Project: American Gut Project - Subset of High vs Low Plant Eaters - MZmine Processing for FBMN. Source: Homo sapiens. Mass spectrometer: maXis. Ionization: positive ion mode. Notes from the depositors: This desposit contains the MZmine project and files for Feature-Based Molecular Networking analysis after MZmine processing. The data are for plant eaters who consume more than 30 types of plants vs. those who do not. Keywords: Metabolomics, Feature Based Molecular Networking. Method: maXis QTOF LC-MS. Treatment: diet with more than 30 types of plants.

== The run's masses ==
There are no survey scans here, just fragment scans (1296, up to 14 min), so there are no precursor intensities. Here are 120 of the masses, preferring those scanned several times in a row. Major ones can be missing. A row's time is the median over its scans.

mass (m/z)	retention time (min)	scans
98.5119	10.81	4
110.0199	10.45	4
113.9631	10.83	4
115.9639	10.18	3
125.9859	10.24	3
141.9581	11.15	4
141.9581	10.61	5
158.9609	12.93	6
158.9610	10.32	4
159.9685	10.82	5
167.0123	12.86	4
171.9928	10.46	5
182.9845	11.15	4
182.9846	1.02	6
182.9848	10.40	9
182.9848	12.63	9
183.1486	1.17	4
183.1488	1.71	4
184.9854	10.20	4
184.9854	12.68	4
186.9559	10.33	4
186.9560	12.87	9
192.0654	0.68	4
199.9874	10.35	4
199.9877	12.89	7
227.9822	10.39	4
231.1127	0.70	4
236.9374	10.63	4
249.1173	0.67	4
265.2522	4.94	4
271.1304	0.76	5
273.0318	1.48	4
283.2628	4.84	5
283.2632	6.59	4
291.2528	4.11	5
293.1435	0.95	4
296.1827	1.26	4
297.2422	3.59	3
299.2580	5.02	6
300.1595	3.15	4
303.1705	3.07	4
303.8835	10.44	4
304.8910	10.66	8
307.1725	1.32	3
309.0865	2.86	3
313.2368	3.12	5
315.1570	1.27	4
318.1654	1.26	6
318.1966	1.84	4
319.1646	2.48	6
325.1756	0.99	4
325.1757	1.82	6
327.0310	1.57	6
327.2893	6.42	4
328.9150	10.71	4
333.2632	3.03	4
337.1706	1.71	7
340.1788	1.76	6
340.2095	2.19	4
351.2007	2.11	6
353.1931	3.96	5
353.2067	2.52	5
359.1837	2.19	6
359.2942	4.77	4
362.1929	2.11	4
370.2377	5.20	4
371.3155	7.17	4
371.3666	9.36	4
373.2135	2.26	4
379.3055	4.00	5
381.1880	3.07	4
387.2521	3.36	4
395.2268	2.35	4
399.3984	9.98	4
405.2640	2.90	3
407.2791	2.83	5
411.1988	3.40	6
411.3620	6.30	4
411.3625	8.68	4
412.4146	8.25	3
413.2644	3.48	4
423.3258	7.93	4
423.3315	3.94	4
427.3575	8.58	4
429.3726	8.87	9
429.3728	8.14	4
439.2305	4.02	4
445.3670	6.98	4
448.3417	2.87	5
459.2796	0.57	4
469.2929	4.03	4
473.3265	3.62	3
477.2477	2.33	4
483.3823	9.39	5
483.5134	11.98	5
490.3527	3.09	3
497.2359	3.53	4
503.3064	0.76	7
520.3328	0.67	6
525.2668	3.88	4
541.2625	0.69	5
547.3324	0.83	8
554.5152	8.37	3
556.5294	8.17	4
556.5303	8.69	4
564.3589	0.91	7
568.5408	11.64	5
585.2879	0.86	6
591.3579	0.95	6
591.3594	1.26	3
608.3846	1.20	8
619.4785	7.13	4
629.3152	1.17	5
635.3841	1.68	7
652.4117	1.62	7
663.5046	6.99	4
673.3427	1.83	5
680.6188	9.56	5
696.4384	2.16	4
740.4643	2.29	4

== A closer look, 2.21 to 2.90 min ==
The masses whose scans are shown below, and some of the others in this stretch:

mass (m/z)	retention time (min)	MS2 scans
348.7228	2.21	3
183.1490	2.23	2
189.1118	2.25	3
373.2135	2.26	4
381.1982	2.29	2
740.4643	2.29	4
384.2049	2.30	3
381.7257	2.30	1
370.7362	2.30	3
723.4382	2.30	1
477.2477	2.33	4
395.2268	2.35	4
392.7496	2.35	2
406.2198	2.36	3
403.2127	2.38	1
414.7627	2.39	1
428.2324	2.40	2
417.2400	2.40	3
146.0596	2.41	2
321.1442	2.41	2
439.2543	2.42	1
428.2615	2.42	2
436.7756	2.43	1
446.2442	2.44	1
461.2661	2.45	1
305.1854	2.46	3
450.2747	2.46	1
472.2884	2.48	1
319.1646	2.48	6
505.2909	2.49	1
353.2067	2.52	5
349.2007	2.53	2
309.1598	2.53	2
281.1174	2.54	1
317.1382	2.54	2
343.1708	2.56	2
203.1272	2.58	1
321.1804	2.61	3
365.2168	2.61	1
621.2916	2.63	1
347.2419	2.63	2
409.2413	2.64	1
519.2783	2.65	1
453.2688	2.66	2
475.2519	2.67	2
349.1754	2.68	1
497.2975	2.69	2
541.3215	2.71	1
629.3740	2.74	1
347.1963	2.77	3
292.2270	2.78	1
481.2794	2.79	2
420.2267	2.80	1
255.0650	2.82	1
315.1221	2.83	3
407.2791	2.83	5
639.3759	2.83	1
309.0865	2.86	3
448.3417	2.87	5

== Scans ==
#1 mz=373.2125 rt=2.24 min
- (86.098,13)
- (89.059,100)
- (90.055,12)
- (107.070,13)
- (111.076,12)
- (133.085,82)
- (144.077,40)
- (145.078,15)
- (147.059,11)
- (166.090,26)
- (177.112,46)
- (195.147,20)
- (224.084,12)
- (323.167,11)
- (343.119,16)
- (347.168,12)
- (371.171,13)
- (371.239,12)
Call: Small ions: 107.070 C4H11O3+, 90.055 C3H8NO2+, 89.059 C4H9O2+. Commonly read as 89.059 (polyethylene glycol unit), though other structures fit.

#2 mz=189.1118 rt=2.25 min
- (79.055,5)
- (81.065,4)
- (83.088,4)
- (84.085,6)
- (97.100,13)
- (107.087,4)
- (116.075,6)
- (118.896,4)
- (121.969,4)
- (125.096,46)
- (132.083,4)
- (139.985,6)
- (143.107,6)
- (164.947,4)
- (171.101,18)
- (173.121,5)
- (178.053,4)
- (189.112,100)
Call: C9H17O4+; most likely C9H16O4 as [M+H]+. No structure assigned. This scan alone may not settle the call.
Peak assignments: 79.055 C6H7+ | 125.096 C8H13O+ (CH2O2 + H2O lost) | 171.101 C9H15O3+ (H2O lost) | 189.112 C9H17O4+ precursor

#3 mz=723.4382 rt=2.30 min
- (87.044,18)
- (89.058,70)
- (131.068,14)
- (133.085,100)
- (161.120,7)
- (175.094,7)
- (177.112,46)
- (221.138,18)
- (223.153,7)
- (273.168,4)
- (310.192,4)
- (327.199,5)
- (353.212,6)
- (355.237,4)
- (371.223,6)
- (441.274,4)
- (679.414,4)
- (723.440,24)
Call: Tentatively HO-PEG16-OH, OCCOCCOCCOCCOCCOCCOCCOCCOCCOCCOCCOCCOCCOCCOCCOCCO (C32H66O17, [M+H]+). Class: Organooxygen compounds.
Chance of each structure for C32H66O17 [M+H]+: 0.67 HO-PEG16-OH, OCCOCCOCCOCCOCCOCCOCCOCCOCCOCCOCCOCCOCCOCCOCCOCCO | 0.33 other
Peak assignments: 87.044 C4H7O2+ | 89.058 C4H9O2+ | 133.085 C6H13O3+ | 177.112 C8H17O4+ | 221.138 C10H21O5+ | 223.153 C10H23O5+ | 273.168 C14H25O5+ | 723.440 C32H67O17+ precursor

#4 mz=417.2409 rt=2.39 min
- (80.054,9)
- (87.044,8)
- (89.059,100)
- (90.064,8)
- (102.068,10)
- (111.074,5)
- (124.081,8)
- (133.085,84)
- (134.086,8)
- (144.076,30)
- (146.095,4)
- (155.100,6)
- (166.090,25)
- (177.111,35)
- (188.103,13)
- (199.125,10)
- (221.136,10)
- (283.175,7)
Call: Small ions: 144.076 C5H10N3O2+, 133.085 C6H13O3+, 89.059 C4H9O2+, 87.044 C4H7O2+. Commonly read as 133.085 (polyethylene glycol unit), 89.059 (polyethylene glycol unit), though other structures fit.

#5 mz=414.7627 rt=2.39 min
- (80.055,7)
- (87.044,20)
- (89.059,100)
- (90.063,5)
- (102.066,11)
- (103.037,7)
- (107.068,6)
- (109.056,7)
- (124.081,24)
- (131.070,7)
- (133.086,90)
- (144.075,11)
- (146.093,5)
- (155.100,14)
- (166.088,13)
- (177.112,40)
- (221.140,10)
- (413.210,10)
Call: Small ions: 133.086 C6H13O3+, 131.070 C6H11O3+, 89.059 C4H9O2+, 87.044 C4H7O2+. Commonly read as 133.086 (polyethylene glycol unit), 89.059 (polyethylene glycol unit), though other structures fit.

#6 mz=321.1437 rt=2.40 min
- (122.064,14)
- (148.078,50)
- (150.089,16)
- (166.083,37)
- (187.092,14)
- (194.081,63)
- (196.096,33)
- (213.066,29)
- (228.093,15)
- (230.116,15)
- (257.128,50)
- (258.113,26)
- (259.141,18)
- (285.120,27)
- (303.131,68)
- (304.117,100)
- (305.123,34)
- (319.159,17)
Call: Ion formula probably C16H21N2O5+.

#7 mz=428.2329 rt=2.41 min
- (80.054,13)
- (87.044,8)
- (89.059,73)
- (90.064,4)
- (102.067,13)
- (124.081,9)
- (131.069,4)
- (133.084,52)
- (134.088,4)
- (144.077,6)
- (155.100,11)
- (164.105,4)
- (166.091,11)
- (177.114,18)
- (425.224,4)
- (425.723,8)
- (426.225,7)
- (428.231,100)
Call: Small ions: 89.059 C4H9O2+, 87.044 C4H7O2+. Commonly read as 89.059 (polyethylene glycol unit), though other structures fit.

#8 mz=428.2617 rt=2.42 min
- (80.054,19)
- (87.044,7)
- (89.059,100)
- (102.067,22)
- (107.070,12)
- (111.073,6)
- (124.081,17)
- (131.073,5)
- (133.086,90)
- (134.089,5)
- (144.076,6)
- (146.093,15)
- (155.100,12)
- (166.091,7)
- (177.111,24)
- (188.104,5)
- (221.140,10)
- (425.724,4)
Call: Small ions: 144.076 C5H10N3O2+, 133.086 C6H13O3+, 107.070 C4H11O3+, 89.059 C4H9O2+, 87.044 C4H7O2+. Commonly read as 133.086 (polyethylene glycol unit), 89.059 (polyethylene glycol unit), though other structures fit. Candidate ion formulas, none certain: C20H39NNaO7+ 0.11.

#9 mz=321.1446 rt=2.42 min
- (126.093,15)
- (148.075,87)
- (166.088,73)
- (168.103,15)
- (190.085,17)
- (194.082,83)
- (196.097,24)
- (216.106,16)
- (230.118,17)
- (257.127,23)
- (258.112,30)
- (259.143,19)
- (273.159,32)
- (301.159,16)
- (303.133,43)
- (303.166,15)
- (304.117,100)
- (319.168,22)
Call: C16H21N2O5+; most likely C16H20N2O5 as [M+H]+. No structure assigned.
Peak assignments: 148.075 C9H10NO+ (C7H11NO4 lost) | 194.082 C13H10N2+• | 196.097 C10H14NO3+ (C6H7NO2 lost) | 257.127 C15H17N2O2+ (CH2O2 + H2O lost) | 258.112 C15H16NO3+ (CH5NO2 lost) | 259.143 C15H19N2O2+ (CH2O3 lost) | 303.133 C16H19N2O4+ (H2O lost) | 304.117 C16H18NO5+ (NH3 lost)

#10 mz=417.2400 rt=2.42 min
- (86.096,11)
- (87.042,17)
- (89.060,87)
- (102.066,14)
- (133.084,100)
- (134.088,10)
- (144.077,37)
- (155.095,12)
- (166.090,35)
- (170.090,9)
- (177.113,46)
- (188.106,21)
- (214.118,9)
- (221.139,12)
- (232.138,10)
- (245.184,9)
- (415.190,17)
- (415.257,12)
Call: Small ions: 144.077 C5H10N3O2+, 102.066 C3H8N3O+, 89.060 C4H9O2+, 86.096 C5H12N+. Commonly read as 89.060 (polyethylene glycol unit), though other structures fit.

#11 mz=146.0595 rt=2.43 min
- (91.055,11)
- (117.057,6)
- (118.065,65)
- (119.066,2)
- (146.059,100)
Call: Composition C9H8NO+; not identified further.
Peak assignments: 91.055 C7H7+ (C2HNO lost) | 118.065 C8H8N+ (CO lost) | 146.059 C9H8NO+ precursor

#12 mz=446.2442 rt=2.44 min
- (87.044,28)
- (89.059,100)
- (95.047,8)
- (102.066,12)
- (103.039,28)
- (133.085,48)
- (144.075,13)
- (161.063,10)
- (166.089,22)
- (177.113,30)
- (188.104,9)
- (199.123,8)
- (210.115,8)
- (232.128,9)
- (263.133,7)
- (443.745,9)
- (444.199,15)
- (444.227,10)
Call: Reads as magnesium adduct ion (MgC14H38N4O10+).

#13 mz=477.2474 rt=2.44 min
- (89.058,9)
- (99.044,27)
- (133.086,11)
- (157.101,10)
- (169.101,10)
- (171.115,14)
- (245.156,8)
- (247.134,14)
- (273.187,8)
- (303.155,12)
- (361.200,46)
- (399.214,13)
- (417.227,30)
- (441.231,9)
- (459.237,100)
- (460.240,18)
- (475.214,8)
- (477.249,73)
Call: C26H37O8+; most likely C26H36O8 as [M+H]+. No structure assigned.
Peak assignments: 99.044 C5H7O2+ | 133.086 C6H13O3+ | 157.101 C12H13+ | 169.101 C13H13+ | 361.200 C21H29O5+ (C5H8O3 lost) | 399.214 C24H31O5+ (C2H6O3 lost) | 417.227 C24H33O6+ (C2H4O2 lost) | 459.237 C26H35O7+ (H2O lost) | 477.249 C26H37O8+ precursor

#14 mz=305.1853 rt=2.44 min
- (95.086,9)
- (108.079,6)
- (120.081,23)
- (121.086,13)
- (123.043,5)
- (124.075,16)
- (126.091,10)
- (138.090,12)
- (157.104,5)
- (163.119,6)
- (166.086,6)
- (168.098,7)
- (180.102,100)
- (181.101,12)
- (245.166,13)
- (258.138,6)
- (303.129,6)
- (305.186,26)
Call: C17H25N2O3+; most likely C17H24N2O3 as [M+H]+. No structure assigned.
Peak assignments: 95.086 C7H11+ | 120.081 C8H10N+ (C9H15NO3 lost) | 121.086 C5H13O3+ (C12H12N2 lost) | 123.043 C7H7O2+ (C10H18N2O lost) | 124.075 C7H10NO+ (C10H15NO2 lost) | 126.091 C7H12NO+ (C10H13NO2 lost) | 166.086 C9H12NO2+ (C8H13NO lost) | 180.102 C10H14NO2+ (C7H11NO lost) | 181.101 C14H13+ | 305.186 C17H25N2O3+ precursor

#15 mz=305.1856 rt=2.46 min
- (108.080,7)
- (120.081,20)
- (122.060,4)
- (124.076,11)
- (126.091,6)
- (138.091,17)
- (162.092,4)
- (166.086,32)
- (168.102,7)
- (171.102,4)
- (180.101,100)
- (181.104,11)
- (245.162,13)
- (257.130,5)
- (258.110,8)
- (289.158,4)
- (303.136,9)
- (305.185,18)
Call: Ion formula probably C17H25N2O3+. This scan alone may not settle the call.
Peak assignments: 108.080 C7H10N+ (C10H15NO3 lost) | 120.081 C8H10N+ (C9H15NO3 lost) | 126.091 C7H12NO+ (C10H13NO2 lost) | 138.091 C8H12NO+ (C9H13NO2 lost) | 162.092 C10H12NO+ (C7H13NO2 lost) | 166.086 C9H12NO2+ (C8H13NO lost) | 180.101 C10H14NO2+ (C7H11NO lost) | 305.185 C17H25N2O3+ precursor

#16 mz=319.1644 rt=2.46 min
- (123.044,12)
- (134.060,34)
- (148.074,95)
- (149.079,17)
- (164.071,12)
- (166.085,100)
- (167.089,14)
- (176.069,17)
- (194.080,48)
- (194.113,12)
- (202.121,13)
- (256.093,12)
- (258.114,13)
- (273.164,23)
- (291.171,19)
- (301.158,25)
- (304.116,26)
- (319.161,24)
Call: Ion formula probably C17H23N2O4+. This scan alone may not settle the call.
Peak assignments: 123.044 C7H7O2+ (C10H16N2O2 lost) | 134.060 C8H8NO+ (C9H15NO3 lost) | 148.074 C9H10NO+ (C8H13NO3 lost) | 166.085 C9H12NO2+ (C8H11NO2 lost) | 194.080 C10H12NO3+ (C7H11NO lost) | 319.161 C17H23N2O4+ precursor

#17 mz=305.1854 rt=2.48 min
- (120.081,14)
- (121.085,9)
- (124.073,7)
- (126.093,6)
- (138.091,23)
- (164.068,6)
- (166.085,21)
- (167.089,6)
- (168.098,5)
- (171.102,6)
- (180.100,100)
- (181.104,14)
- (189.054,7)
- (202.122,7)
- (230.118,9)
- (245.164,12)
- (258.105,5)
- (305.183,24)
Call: Ion formula probably C17H25N2O3+. This scan alone may not settle the call.

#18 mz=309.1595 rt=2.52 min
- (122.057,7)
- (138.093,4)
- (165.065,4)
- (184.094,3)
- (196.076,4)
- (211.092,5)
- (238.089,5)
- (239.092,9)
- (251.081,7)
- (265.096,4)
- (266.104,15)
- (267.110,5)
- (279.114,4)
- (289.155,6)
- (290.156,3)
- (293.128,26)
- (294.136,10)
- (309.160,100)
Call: C19H21N2O2+; most likely C19H20N2O2 as [M+H]+. No structure assigned.
Chance of each structure for C19H20N2O2 [M+H]+: 0.15 1-(butylamino)-4-(methylamino)anthracene-9,10-dione, CCCCNc1ccc(NC)c2c1C(=O)c1ccccc1C2=O | 0.85 other
Peak assignments: 165.065 C8H9N2O2+ (C11H12 lost) | 196.076 C13H10NO+ (C6H11NO lost) | 251.081 C15H11N2O2+ (C4H10 lost) | 265.096 C16H13N2O2+ (C3H8 lost) | 266.104 C16H14N2O2+• | 293.128 C18H17N2O2+ (CH4 lost) | 294.136 C18H18N2O2+• | 309.160 C19H21N2O2+ precursor

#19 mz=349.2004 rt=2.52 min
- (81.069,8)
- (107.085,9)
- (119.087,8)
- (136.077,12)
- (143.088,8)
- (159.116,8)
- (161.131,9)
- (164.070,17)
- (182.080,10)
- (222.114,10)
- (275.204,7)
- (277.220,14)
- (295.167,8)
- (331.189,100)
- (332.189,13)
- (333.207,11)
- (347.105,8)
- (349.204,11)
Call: C20H29O5+; most likely C20H28O5 as [M+H]+. No structure assigned.
Peak assignments: 81.069 C6H9+ | 107.085 C8H11+ | 159.116 C12H15+ (C8H14O5 lost) | 161.131 C12H17+ (C8H12O5 lost) | 331.189 C20H27O4+ (H2O lost)

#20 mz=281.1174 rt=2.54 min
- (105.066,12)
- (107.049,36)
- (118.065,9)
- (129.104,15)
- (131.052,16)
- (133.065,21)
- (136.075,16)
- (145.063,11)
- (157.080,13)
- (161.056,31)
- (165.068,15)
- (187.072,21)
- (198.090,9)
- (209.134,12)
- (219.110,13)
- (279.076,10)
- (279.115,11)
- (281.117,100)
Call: Small ions: 118.065 C8H8N+, 107.049 C7H7O+.

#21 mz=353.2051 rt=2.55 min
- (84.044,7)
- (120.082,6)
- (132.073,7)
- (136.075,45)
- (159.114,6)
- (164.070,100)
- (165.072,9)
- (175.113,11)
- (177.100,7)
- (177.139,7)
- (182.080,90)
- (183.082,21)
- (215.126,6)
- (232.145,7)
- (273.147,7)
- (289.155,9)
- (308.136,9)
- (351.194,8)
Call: Ion formula probably C18H29N2O5+. This scan alone may not settle the call.
Peak assignments: 84.044 C4H6NO+ | 136.075 C8H10NO+ | 164.070 C9H10NO2+ (C9H19NO3 lost) | 177.139 C11H17N2+ (C7H12O5 lost) | 182.080 C9H12NO3+ (C9H17NO2 lost) | 215.126 C11H19O4+ (C7H10N2O lost) | 273.147 C17H21O3+

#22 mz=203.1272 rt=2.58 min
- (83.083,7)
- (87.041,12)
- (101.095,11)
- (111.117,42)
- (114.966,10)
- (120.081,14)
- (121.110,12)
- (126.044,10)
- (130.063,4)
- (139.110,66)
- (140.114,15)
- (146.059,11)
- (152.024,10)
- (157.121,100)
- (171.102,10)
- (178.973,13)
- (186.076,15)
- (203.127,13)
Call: Precursor loses CH2O2 to 157.121. Small ions: 120.081 C8H10N+.

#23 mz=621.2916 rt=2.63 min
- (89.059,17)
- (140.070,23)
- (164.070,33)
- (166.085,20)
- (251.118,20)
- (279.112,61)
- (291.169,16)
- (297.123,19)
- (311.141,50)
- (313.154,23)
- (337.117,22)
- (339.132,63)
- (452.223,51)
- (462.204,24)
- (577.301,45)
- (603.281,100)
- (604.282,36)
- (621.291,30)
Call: C33H41N4O8+; most likely C33H40N4O8 as [M+H]+. No structure assigned. Class: Tetrapyrroles and derivatives.
Peak assignments: 140.070 C7H10NO2+ | 164.070 C9H10NO2+ | 166.085 C7H10N4O+• | 251.118 C16H15N2O+ | 279.112 C17H15N2O2+ | 291.169 C16H23N2O3+ | 297.123 C17H17N2O3+ | 313.154 C18H21N2O3+ | 337.117 C19H17N2O4+ | 339.132 C19H19N2O4+ | 462.204 C31H28NO3+ | 577.301 C32H41N4O6+ (CO2 lost) | 603.281 C33H39N4O7+ (H2O lost) | 621.291 C33H41N4O8+ precursor

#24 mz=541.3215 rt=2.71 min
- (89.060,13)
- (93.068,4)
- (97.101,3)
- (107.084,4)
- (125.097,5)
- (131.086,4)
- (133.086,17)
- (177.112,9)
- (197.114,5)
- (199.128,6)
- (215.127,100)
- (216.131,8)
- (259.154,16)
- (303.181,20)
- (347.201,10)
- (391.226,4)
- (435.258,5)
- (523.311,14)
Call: C25H49O12+; most likely C25H48O12 as [M+H]+. No structure assigned.
Chance of each structure for C25H48O12 [M+H]+: 0.09 O=C(CCCCCCCC(=O)OCCOCCOCCOCCO)OCCOCCOCCOCCO (in silico) | 0.07 O=C(O)CCCCCCCC(=O)OCCOCCOCCOCCOCCOCCOCCOCCO (in silico) | 0.84 other
Peak assignments: 89.060 C4H9O2+ | 107.084 C8H11+ | 133.086 C6H13O3+ | 177.112 C8H17O4+ | 215.127 C11H19O4+ | 259.154 C13H23O5+ | 303.181 C15H27O6+ | 435.258 C21H39O9+ (C4H10O3 lost) | 523.311 C25H47O11+ (H2O lost)

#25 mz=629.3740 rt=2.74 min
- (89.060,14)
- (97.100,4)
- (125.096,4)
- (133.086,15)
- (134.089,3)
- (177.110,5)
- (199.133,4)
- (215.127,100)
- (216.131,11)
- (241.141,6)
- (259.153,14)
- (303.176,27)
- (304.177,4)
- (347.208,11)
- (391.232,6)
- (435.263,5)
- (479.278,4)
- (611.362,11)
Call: C29H57O14+; most likely C29H56O14 as [M+H]+. No structure assigned.
Chance of each structure for C29H56O14 [M+H]+: 0.14 O=C(O)CCCCCCCC(=O)OCCOCCOCCOCCOCCOCCOCCOCCOCCOCCO (in silico) | 0.03 O=C(CCCCCCCC(=O)OCCOCCOCCOCCOCCO)OCCOCCOCCOCCOCCO (in silico) | 0.03 O=C(CCCCCCCC(=O)OCCOCCOCCOCCOCCOCCO)OCCOCCOCCOCCO (in silico) | 0.80 other
Peak assignments: 89.060 C4H9O2+ | 125.096 C8H13O+ | 133.086 C6H13O3+ | 215.127 C11H19O4+ | 259.153 C13H23O5+ | 391.232 C19H35O8+ | 611.362 C29H55O13+ (H2O lost)

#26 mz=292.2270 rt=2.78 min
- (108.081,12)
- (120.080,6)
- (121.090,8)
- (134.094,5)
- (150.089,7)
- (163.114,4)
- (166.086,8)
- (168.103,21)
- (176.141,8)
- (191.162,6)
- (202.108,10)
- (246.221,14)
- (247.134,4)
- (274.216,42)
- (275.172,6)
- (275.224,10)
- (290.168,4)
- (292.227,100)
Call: Composition C18H30NO2+; not identified further.
Peak assignments: 108.081 C7H10N+ (C11H20O2 lost) | 120.080 C8H10N+ (C10H20O2 lost) | 166.086 C9H12NO2+ (C9H18 lost) | 246.221 C17H28N+ (CH2O2 lost) | 274.216 C18H28NO+ (H2O lost) | 275.224 C18H29NO+• | 292.227 C18H30NO2+ precursor

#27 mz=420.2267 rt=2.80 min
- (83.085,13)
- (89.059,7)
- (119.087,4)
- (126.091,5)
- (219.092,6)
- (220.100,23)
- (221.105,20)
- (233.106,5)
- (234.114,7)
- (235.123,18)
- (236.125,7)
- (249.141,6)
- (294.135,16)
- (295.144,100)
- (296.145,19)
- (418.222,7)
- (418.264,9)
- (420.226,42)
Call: Ion formula probably C25H30N3O3+.
Peak assignments: 83.085 C6H11+ | 126.091 C7H12NO+ | 219.092 C15H11N2+ | 221.105 C12H15NO3+• | 233.106 C16H13N2+ (C9H17NO3 lost) | 235.123 C16H15N2+ (C9H15NO3 lost) | 294.135 C18H18N2O2+• | 295.144 C18H19N2O2+ (C7H11NO lost) | 420.226 C25H30N3O3+ precursor

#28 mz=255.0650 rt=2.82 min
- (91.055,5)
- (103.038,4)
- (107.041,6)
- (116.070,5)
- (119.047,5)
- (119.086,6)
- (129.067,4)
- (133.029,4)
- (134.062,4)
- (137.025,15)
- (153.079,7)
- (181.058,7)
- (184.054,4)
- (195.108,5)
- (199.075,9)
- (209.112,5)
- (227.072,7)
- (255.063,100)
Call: C15H11O4+; most likely C15H10O4 as [M+H]+. No structure assigned.

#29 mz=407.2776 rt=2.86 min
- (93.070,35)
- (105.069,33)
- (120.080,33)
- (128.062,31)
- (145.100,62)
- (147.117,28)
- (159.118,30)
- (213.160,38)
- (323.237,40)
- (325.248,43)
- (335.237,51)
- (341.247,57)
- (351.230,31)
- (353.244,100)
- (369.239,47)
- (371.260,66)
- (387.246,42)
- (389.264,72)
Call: Precursor loses 3 H2O to 353.244. Small ions: 105.069 C8H9+, 93.070 C7H9+.

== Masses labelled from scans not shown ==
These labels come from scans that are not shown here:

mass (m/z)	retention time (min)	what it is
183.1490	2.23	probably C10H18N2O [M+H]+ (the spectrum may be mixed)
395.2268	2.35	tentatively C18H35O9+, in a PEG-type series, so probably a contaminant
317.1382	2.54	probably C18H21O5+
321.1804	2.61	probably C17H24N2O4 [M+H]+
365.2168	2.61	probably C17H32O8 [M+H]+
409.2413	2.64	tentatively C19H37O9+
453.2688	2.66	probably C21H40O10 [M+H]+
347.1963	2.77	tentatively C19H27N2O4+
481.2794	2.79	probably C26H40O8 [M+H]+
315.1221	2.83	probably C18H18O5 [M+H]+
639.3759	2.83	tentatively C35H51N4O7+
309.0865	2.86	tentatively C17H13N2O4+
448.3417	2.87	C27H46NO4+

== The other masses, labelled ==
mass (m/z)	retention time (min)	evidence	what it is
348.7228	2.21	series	probably an ethoxylated polymer, in a series with steps of C2H4O
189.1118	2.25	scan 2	probably C9H16O4 [M+H]+
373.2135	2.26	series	probably an ethoxylated polymer, in a series with steps of C2H4O
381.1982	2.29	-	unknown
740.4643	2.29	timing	probably [M+NH4]+ of the molecule that gives 723.4382 (tentatively HO-PEG16-OH), usually a lab contaminant
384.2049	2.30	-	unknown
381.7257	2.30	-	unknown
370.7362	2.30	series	probably an ethoxylated polymer, in a series with steps of C2H4O
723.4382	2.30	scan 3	tentatively HO-PEG16-OH, C32H66O17 [M+H]+, usually a lab contaminant
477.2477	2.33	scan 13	probably C26H36O8 [M+H]+
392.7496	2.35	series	probably an ethoxylated polymer, in a series with steps of C2H4O
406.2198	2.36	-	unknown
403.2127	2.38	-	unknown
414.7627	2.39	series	probably an ethoxylated polymer, in a series with steps of C2H4O
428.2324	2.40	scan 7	unknown
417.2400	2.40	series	probably an ethoxylated polymer, in a series with steps of C2H4O
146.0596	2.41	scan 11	C9H8NO+
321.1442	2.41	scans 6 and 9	probably C16H20N2O5 [M+H]+
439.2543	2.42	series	probably an ethoxylated polymer, in a series with steps of C2H4O
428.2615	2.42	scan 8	unknown
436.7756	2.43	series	probably an ethoxylated polymer, in a series with steps of C2H4O
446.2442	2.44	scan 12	probably a magnesium adduct ion
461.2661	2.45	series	probably an ethoxylated polymer, in a series with steps of C2H4O
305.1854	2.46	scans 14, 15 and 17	probably C17H24N2O3 [M+H]+
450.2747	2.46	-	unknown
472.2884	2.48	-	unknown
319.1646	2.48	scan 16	tentatively C17H23N2O4+
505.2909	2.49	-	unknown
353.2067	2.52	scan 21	tentatively C18H29N2O5+
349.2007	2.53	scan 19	probably C20H28O5 [M+H]+
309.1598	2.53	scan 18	probably C19H20N2O2 [M+H]+
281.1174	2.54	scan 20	unknown
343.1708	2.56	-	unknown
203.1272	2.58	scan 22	unknown
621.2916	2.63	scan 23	probably C33H40N4O8 [M+H]+
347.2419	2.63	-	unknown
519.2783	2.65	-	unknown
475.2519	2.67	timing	probably [M+Na]+ of the molecule that gives 453.2688 (C21H40O10)
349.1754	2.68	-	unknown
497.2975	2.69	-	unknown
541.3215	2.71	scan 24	probably C25H48O12 [M+H]+
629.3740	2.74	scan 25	probably C29H56O14 [M+H]+
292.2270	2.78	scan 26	C18H30NO2+
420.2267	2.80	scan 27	tentatively C25H30N3O3+
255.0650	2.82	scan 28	probably C15H10O4 [M+H]+
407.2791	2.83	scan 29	unknown

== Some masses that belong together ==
- At 2.30 min, 2 masses probably come from one molecule, tentatively HO-PEG16-OH (C32H66O17), usually a lab contaminant: 723.4382 [M+H]+ and 740.4643 [M+NH4]+.
- At 2.66 min, 2 masses probably come from one molecule, C21H40O10: 453.2688 [M+H]+ and 475.2519 [M+Na]+.